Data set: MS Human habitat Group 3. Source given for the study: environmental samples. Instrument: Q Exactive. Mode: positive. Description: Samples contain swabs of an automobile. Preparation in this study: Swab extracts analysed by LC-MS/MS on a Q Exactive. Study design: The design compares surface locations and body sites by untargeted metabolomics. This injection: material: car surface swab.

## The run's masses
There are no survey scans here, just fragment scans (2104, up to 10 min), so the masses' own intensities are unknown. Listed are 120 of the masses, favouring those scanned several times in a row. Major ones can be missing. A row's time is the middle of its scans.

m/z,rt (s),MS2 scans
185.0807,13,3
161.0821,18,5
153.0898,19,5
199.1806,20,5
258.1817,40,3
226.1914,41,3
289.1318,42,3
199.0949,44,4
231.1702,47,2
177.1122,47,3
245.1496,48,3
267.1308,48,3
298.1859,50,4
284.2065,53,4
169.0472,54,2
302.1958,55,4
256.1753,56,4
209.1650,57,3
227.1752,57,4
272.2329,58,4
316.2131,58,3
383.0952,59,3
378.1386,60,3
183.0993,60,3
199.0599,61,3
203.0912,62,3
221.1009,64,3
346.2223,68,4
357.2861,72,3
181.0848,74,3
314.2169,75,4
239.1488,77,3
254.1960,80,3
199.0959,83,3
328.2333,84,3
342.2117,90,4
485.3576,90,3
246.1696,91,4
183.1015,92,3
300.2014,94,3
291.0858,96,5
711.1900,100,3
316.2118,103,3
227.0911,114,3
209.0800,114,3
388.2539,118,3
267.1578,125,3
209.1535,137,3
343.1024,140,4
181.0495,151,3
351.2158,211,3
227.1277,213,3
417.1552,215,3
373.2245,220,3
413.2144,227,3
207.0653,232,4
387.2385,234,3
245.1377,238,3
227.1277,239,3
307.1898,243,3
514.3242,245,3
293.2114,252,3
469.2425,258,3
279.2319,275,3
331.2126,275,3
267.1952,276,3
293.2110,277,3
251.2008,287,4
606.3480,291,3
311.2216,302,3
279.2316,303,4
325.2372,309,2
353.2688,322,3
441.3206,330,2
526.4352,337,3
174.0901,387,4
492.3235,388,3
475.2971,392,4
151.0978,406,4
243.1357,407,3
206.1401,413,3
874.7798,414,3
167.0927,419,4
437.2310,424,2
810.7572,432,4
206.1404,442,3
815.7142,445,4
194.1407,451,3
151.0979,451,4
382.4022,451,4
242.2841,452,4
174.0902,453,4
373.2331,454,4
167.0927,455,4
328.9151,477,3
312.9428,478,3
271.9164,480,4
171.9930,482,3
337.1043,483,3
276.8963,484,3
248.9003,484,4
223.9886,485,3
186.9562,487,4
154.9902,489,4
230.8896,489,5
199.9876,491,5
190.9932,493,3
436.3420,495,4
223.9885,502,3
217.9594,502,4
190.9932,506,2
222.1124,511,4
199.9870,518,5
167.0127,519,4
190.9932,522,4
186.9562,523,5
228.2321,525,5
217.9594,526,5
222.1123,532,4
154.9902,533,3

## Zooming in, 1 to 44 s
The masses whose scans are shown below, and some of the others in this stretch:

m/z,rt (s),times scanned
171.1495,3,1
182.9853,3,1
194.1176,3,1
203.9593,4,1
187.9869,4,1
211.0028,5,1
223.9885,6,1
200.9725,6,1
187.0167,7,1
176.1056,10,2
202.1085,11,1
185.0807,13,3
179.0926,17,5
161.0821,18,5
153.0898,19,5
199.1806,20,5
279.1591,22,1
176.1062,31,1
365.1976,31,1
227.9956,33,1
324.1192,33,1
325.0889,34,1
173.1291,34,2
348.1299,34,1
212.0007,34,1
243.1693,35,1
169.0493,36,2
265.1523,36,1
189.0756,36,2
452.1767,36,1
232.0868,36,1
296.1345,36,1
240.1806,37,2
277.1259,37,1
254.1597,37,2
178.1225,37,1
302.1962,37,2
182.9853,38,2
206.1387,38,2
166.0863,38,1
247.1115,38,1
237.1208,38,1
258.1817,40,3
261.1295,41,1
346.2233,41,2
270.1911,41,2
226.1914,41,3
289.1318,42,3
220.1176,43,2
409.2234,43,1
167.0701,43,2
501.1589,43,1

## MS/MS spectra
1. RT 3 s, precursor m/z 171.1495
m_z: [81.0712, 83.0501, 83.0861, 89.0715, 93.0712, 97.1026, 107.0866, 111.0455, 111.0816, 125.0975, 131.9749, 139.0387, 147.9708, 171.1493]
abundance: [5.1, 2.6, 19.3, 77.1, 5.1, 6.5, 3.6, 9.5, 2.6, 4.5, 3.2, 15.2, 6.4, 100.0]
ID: C9H19N2O+; most likely C9H18N2O as [M+H]+. No structure assigned.
Candidates for C9H18N2O [M+H]+, with the chance of each: 3-Cyclohexyl-1,1-dimethylurea, CN(C)C(=O)NC1CCCCC1 0.25 | 1-Cyclohexyl-3-ethylurea, CCNC(=O)NC1CCCCC1 0.05 | none of these 0.70
Assigned peaks: 83.0861 = C6H11+ loss of C3H8N2O | 89.0715 = C3H9N2O+ loss of C6H10 | 107.0866 = C8H11+ | 171.1493 = C9H19N2O+ (precursor)

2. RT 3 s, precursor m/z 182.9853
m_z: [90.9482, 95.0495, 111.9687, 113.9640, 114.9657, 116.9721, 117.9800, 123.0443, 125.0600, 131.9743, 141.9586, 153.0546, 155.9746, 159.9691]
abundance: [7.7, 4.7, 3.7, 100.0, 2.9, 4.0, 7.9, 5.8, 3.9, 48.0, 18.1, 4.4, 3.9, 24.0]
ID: Likely inorganic or metal-containing ion.

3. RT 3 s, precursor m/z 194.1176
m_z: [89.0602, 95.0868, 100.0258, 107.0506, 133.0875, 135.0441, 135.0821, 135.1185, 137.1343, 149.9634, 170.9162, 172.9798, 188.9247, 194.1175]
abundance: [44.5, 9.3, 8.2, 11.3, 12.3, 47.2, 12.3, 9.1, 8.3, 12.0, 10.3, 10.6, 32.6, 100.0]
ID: Composition C11H16NO2+; not identified further. This scan alone may not settle the call.

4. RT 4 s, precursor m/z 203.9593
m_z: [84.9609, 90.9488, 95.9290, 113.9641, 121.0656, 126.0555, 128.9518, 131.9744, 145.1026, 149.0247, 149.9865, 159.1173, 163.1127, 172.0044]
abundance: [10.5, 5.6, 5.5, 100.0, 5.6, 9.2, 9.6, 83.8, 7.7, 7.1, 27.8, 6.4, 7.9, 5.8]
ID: Likely inorganic or metal-containing ion.

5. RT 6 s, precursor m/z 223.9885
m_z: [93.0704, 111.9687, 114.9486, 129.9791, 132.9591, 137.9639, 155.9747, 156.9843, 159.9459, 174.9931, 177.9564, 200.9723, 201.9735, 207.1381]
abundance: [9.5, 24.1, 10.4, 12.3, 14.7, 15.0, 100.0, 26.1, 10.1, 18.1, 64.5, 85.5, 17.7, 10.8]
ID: Likely inorganic or metal-containing ion.

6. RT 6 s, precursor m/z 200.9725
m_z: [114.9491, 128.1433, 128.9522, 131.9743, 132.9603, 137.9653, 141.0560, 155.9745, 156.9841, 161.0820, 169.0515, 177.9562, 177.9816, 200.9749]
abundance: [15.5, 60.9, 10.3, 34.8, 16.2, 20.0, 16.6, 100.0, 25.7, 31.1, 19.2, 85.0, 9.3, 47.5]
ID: Likely inorganic or metal-containing ion.

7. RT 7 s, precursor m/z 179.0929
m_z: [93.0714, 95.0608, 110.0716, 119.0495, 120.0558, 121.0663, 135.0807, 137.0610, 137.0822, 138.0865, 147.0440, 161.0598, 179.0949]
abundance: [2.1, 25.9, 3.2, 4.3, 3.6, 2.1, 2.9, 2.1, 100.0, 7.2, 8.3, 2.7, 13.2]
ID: Ion formula probably C8H11N4O+.
Assigned peaks: 95.0608 = C5H7N2+ loss of C3H4N2O | 137.0822 = C6H9N4+ loss of C2H2O | 179.0949 = C8H11N4O+ (precursor)

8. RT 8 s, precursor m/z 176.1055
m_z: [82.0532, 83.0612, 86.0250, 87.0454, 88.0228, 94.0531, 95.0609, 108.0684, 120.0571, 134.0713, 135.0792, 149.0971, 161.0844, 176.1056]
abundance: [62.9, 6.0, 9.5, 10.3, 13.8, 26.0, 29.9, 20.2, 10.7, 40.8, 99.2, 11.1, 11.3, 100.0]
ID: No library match. No formula scored well. Small ions: 134.0713 C7H8N3+, 83.0612 C4H7N2+.

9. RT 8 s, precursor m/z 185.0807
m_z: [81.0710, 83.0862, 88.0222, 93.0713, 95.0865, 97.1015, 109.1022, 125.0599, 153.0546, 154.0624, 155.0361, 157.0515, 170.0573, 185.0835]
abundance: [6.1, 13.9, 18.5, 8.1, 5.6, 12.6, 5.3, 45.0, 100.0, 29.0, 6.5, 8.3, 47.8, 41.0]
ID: C9H13O4+; most likely C9H12O4 as [M+H]+. No structure assigned. Class: Phenols.
Assigned peaks: 81.0710 = C6H9+ loss of C3H4O4 | 83.0862 = C6H11+ loss of C3H2O4 | 95.0865 = C7H11+ loss of C2H2O4 | 97.1015 = C7H13+ loss of C2O4 | 125.0599 = C7H9O2+ loss of C2H4O2 | 153.0546 = C8H9O3+ loss of CH4O | 154.0624 = C8H10O3+• | 170.0573 = C8H10O4+• | 185.0835 = C9H13O4+ (precursor)

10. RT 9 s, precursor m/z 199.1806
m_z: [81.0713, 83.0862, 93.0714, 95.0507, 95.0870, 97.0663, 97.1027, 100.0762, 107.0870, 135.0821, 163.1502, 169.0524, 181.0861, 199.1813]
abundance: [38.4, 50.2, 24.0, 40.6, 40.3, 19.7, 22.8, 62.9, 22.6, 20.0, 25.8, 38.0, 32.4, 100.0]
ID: Ion formula probably C11H23N2O+. This spectrum alone may not be enough to confirm it. Much of the strong signal is not assigned to this ion.

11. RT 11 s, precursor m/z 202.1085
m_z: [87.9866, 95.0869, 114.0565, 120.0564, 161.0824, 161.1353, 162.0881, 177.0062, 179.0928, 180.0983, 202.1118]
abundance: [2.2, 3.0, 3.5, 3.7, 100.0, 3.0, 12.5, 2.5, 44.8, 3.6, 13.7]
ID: Composition C10H12N5+; not identified further.
Assigned peaks: 161.0824 = C8H9N4+ loss of C2H3N

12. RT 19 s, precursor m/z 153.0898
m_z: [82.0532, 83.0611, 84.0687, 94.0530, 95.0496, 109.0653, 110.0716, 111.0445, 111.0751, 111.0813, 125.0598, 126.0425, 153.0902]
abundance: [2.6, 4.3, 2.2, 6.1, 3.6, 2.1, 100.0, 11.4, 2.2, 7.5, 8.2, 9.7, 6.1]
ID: C9H13O2+; most likely C9H12O2 as [M+H]+. No structure assigned.

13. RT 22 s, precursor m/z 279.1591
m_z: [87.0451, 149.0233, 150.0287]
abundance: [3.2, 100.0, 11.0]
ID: C16H23O4+; most likely C16H22O4 as [M+H]+. No structure assigned. Class: Benzene and substituted derivatives.
Assigned peaks: 149.0233 = C8H5O3+ loss of C8H18O

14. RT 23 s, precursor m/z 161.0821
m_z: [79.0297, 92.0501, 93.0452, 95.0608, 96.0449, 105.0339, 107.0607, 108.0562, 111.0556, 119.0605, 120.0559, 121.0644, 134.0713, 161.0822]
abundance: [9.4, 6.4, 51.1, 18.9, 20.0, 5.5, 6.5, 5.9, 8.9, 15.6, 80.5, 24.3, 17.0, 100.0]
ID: Composition C8H9N4+; not identified further.
Assigned peaks: 79.0297 = C4H3N2+ loss of C4H6N2 | 92.0501 = C6H6N+ loss of C2H3N3 | 93.0452 = C5H5N2+ loss of C3H4N2 | 95.0608 = C5H7N2+ loss of C3H2N2 | 107.0607 = C6H7N2+ loss of C2H2N2 | 108.0562 = C5H6N3+ loss of C3H3N | 119.0605 = C7H7N2+ loss of CH2N2 | 120.0559 = C6H6N3+ loss of C2H3N | 121.0644 = C6H7N3+• | 134.0713 = C7H8N3+ loss of HCN | 161.0822 = C8H9N4+ (precursor)

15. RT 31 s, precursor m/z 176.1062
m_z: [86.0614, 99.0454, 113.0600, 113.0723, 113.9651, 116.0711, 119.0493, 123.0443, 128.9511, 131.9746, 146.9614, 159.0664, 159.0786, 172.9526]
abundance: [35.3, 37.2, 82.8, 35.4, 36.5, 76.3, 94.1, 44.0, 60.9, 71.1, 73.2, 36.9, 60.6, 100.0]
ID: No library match. No formula scored well.

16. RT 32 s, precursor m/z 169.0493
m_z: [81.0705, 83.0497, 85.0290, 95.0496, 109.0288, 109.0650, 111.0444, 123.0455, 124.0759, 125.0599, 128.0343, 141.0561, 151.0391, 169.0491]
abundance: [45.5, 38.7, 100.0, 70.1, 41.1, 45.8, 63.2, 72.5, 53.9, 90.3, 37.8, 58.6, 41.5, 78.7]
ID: Composition C8H9O4+; not identified further.
Assigned peaks: 81.0705 = C6H9+ loss of C2O4 | 83.0497 = C5H7O+ loss of C3H2O3 | 85.0290 = C4H5O2+ loss of C4H4O2 | 95.0496 = C6H7O+ loss of C2H2O3 | 109.0288 = C6H5O2+ loss of C2H4O2 | 111.0444 = C6H7O2+ loss of C2H2O2 | 125.0599 = C7H9O2+ loss of CO2 | 151.0391 = C8H7O3+ loss of H2O | 169.0491 = C8H9O4+ (precursor)

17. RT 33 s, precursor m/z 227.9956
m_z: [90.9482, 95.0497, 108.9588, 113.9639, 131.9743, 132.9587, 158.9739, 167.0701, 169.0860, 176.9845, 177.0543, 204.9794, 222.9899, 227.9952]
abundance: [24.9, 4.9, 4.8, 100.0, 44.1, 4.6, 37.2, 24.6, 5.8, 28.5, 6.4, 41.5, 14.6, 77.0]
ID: Reads as iron adduct ion (FeC7H10NO4+).

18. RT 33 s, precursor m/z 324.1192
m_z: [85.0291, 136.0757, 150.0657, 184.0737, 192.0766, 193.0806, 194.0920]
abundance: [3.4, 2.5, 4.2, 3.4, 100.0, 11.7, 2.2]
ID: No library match. Ranked ion formulas (unconfirmed): C14H18N3O6+, score 0.58. The first would be C14H17N3O6 as [M+H]+. If C14H18N3O6+: peaks explained: 192.0766 C9H10N3O2+, 150.0657 C7H8N3O+. Neutral losses: C5H8O4 to 192.0766.

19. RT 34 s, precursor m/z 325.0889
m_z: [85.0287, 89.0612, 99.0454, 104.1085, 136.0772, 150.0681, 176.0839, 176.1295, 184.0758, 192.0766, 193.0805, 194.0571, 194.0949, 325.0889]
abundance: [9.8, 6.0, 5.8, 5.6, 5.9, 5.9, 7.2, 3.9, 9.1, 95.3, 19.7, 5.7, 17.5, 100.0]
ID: Ion formula probably C13H18NaO8+. This scan alone may not settle the call.
Assigned peaks: 85.0287 = C4H5O2+ | 194.0949 = C11H14O3+• | 325.0889 = C13H18NaO8+ (precursor)

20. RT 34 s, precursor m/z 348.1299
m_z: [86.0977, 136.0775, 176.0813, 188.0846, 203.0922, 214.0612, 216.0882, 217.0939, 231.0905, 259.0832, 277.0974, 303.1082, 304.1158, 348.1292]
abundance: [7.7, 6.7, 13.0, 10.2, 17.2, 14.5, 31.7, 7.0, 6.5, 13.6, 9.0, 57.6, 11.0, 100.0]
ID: Kinetin Riboside, OCC1OC(n2cnc3c(NCc4ccco4)ncnc32)C(O)C1O or a close isomer (C15H17N5O5, [M+H]+).
Candidates for C15H17N5O5 [M+H]+, with the chance of each: Kinetin Riboside, OCC1OC(n2cnc3c(NCc4ccco4)ncnc32)C(O)C1O 0.48 | CC#Cc1nc(N)c2c(C(N)=O)cn(C3OC(CO)C(O)C3O)c2n1 0.06 | none of these 0.46
Assigned peaks: 176.0813 = C9H10N3O+ loss of C6H8N2O4 | 203.0922 = C9H15O5+ loss of C6H3N5 | 214.0612 = C11H8N3O2+ loss of C4H10N2O3 | 216.0882 = C10H10N5O+ loss of C5H8O4 | 231.0905 = C13H13NO3+• | 259.0832 = C12H11N4O3+ loss of C3H7NO2 | 277.0974 = C15H11N5O+• | 303.1082 = C14H15N4O4+ loss of CH3NO | 348.1292 = C15H18N5O5+ (precursor)

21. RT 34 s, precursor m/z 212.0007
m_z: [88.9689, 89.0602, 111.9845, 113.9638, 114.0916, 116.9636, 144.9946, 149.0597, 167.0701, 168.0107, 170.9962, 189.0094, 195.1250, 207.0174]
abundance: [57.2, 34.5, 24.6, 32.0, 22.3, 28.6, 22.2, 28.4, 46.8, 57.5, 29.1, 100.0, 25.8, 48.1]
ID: Reads as iron adduct ion (FeC7H10NO3+). This scan alone may not settle the call.

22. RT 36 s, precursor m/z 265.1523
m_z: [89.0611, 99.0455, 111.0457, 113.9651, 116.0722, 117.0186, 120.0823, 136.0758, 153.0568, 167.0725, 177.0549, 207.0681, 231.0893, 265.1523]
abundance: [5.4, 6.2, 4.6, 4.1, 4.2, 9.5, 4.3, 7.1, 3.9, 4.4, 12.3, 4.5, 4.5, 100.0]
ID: Composition C12H22N2NaO3+; not identified further. This ion alone may not settle the call.

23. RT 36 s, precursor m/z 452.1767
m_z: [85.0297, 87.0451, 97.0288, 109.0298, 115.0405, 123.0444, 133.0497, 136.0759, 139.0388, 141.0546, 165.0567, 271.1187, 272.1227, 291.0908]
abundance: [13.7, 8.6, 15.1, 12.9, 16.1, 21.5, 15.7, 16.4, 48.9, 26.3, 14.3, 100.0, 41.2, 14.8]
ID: Tentatively COc1cc(OC2OC(COC3OCC(O)(CO)C3O)C(O)C(O)C2O)ccc1O or a related isomer (C18H26O12, [M+NH4]+).
Assigned peaks: 87.0451 = C4H7O2+ | 97.0288 = C5H5O2+ | 123.0444 = C7H7O2+ | 133.0497 = C5H9O4+ | 139.0388 = C7H7O3+ | 141.0546 = C7H9O3+ | 165.0567 = C12H7N+• | 271.1187 = C13H19O6+ loss of C5H11NO6

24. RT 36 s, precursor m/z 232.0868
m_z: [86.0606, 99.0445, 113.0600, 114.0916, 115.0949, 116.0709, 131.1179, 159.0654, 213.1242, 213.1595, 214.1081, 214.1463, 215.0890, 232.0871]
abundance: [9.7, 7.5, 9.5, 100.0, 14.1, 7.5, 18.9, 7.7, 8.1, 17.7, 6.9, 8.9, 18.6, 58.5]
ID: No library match. No formula scored well. Small ions: 116.0709 C5H10NO2+, 114.0916 C6H12NO+, 113.0600 C6H9O2+, 99.0445 C5H7O2+, 86.0606 C4H8NO+.

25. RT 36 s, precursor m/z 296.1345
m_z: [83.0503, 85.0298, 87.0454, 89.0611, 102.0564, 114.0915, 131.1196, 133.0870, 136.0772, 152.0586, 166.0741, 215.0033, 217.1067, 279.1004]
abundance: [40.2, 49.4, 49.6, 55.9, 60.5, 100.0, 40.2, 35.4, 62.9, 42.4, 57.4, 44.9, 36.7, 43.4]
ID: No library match. No formula scored well. Small ions: 114.0915 C6H12NO+.

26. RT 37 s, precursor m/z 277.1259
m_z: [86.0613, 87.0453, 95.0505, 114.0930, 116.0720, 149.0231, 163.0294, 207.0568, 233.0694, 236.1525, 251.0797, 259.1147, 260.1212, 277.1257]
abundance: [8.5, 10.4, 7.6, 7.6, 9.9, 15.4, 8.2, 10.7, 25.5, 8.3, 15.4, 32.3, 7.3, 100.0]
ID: Reads as calcium adduct ion (CaC10H25N2O2S+).

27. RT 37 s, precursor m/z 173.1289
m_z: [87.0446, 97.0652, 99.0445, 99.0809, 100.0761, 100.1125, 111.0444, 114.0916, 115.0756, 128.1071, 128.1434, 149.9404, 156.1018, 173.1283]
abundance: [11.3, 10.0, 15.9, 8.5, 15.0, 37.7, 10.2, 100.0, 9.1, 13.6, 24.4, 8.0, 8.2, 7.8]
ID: C8H17N2O2+; most likely C8H16N2O2 as [M+H]+. No structure assigned.
Assigned peaks: 87.0446 = C4H7O2+ loss of C4H10N2 | 97.0652 = C6H9O+ loss of C2H8N2O | 99.0445 = C5H7O2+ loss of C3H10N2 | 99.0809 = C6H11O+ loss of C2H6N2O | 100.0761 = C5H10NO+ loss of C3H7NO | 100.1125 = C6H14N+ loss of C2H3NO2 | 114.0916 = C6H12NO+ loss of C2H5NO | 115.0756 = C6H11O2+ loss of C2H6N2 | 128.1071 = C7H14NO+ loss of CH3NO | 156.1018 = C8H14NO2+ loss of NH3 | 173.1283 = C8H17N2O2+ (precursor)

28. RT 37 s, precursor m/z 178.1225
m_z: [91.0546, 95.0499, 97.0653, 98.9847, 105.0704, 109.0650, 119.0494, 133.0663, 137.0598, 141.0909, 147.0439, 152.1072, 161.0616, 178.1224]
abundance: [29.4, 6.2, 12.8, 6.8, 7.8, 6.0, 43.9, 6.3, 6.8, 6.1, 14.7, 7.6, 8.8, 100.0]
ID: Ion formula probably C11H16NO+.
Assigned peaks: 91.0546 = C7H7+ loss of C4H9NO | 95.0499 = C6H7O+ loss of C5H9N | 97.0653 = C6H9O+ loss of C5H7N | 105.0704 = C8H9+ loss of C3H7NO | 109.0650 = C7H9O+ loss of C4H7N | 119.0494 = C8H7O+ loss of C3H9N | 152.1072 = C9H14NO+ loss of C2H2 | 178.1224 = C11H16NO+ (precursor)

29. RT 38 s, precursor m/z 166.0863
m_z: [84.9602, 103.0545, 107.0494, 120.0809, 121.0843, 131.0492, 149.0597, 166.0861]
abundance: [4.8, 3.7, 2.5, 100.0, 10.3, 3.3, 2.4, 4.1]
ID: Composition C9H12NO2+; not identified further. Class: Carboxylic acids and derivatives.
Assigned peaks: 120.0809 = C8H10N+ loss of CH2O2 | 166.0861 = C9H12NO2+ (precursor)

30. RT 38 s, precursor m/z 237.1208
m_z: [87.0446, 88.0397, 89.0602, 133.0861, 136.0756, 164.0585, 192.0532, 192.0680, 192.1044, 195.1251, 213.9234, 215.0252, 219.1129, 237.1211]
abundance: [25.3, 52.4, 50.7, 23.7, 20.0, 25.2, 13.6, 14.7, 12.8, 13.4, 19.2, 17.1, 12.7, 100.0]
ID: Ion formula probably C10H18N2NaO3+.

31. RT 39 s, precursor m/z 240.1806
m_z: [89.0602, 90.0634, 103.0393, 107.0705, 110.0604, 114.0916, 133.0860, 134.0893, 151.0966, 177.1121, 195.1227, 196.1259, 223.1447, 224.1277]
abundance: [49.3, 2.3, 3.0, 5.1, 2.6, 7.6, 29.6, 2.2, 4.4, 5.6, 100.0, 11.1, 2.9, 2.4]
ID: [M+NH4]+ of C10H22O5, probably 3,6,9,12-Tetraoxatetradecan-1-ol, CCOCCOCCOCCOCCO. Class: Organooxygen compounds.
Candidates for C10H22O5 [M+NH4]+, with the chance of each: 3,6,9,12-Tetraoxatetradecan-1-ol, CCOCCOCCOCCOCCO 0.73 | none of these 0.27
Assigned peaks: 89.0602 = C4H9O2+ | 107.0705 = C4H11O3+ (piece *OCCOCCO) | 151.0966 = C6H15O4+ (piece *OCCOCCOCCO) | 177.1121 = C8H17O4+ | 195.1227 = C8H19O5+ loss of C2H7N

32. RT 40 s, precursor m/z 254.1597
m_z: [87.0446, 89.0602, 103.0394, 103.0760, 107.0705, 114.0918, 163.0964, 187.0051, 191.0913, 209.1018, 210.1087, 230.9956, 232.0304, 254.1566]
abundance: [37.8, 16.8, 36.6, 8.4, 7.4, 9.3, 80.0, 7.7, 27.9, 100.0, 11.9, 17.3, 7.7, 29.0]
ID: C10H24NO6+; most likely C10H20O6 as [M+NH4]+. No structure assigned.
Assigned peaks: 87.0446 = C4H7O2+ | 89.0602 = C4H9O2+ loss of C6H15NO4 | 103.0394 = C4H7O3+ | 103.0760 = C5H11O2+ loss of C5H13NO4 | 107.0705 = C4H11O3+ loss of C6H13NO3 | 163.0964 = C7H15O4+ loss of C3H9NO2 | 191.0913 = C8H15O5+ | 209.1018 = C8H17O6+ loss of C2H7N

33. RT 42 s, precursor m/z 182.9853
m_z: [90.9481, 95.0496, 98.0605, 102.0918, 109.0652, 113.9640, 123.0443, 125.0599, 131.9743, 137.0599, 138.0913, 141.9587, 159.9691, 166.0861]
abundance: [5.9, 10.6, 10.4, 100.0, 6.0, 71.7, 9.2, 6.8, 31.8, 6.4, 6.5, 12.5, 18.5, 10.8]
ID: Reads as iron adduct ion (FeC5H7N2O2+).

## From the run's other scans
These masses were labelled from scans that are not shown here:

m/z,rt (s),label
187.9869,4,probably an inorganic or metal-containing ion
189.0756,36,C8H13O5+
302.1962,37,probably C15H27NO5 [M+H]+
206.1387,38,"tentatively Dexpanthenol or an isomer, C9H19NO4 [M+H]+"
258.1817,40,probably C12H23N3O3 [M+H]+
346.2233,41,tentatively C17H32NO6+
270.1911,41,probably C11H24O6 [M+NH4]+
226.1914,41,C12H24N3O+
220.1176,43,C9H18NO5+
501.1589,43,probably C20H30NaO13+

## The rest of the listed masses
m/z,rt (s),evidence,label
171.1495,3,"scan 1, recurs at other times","probably C9H18N2O [M+H]+ (perhaps background, or a peak's tail)"
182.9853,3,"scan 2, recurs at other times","probably an inorganic or metal-containing ion (perhaps background, or a peak's tail)"
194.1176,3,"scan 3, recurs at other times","probably C11H16NO2+ (perhaps background, or a peak's tail)"
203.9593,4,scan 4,probably an inorganic or metal-containing ion
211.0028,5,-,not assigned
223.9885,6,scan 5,probably an inorganic or metal-containing ion
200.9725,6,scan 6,probably an inorganic or metal-containing ion
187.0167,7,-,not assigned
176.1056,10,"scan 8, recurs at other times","not assigned (perhaps background, or a peak's tail)"
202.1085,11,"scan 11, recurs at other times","C10H12N5+ (perhaps background, or a peak's tail)"
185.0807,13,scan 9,probably C9H12O4 [M+H]+
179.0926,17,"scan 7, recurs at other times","tentatively C8H11N4O+ (perhaps background, or a peak's tail)"
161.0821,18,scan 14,C8H9N4+
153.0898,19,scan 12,probably C9H12O2 [M+H]+
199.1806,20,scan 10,tentatively C11H23N2O+ (the spectrum may be mixed)
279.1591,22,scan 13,probably C16H22O4 [M+H]+
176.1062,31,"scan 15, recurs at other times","not assigned (perhaps background, or a peak's tail)"
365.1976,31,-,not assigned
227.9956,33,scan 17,probably an iron adduct ion
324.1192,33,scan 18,not assigned
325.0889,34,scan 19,tentatively C13H18NaO8+
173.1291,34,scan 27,probably C8H16N2O2 [M+H]+
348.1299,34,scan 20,"Kinetin Riboside or an isomer, C15H17N5O5 [M+H]+"
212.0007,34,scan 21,probably an iron adduct ion
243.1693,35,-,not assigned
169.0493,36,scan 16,C8H9O4+
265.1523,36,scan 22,probably C12H22N2NaO3+
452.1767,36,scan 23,"tentatively COc1cc(OC2OC(COC3OCC(O)(CO)C3O)C(O)C(O)C2O)ccc1O or an isomer, C18H26O12 [M+NH4]+"
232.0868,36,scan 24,not assigned
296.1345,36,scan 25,not assigned
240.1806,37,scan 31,"likely 3,6,9,12-Tetraoxatetradecan-1-ol, C10H22O5 [M+NH4]+, usually a lab contaminant"
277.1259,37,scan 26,probably a calcium adduct ion
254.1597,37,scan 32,probably C10H20O6 [M+NH4]+
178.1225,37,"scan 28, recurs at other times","tentatively C11H16NO+ (perhaps background, or a peak's tail)"
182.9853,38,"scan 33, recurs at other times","probably an iron adduct ion (perhaps background, or a peak's tail)"
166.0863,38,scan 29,C9H12NO2+
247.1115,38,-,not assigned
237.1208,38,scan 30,tentatively C10H18N2NaO3+
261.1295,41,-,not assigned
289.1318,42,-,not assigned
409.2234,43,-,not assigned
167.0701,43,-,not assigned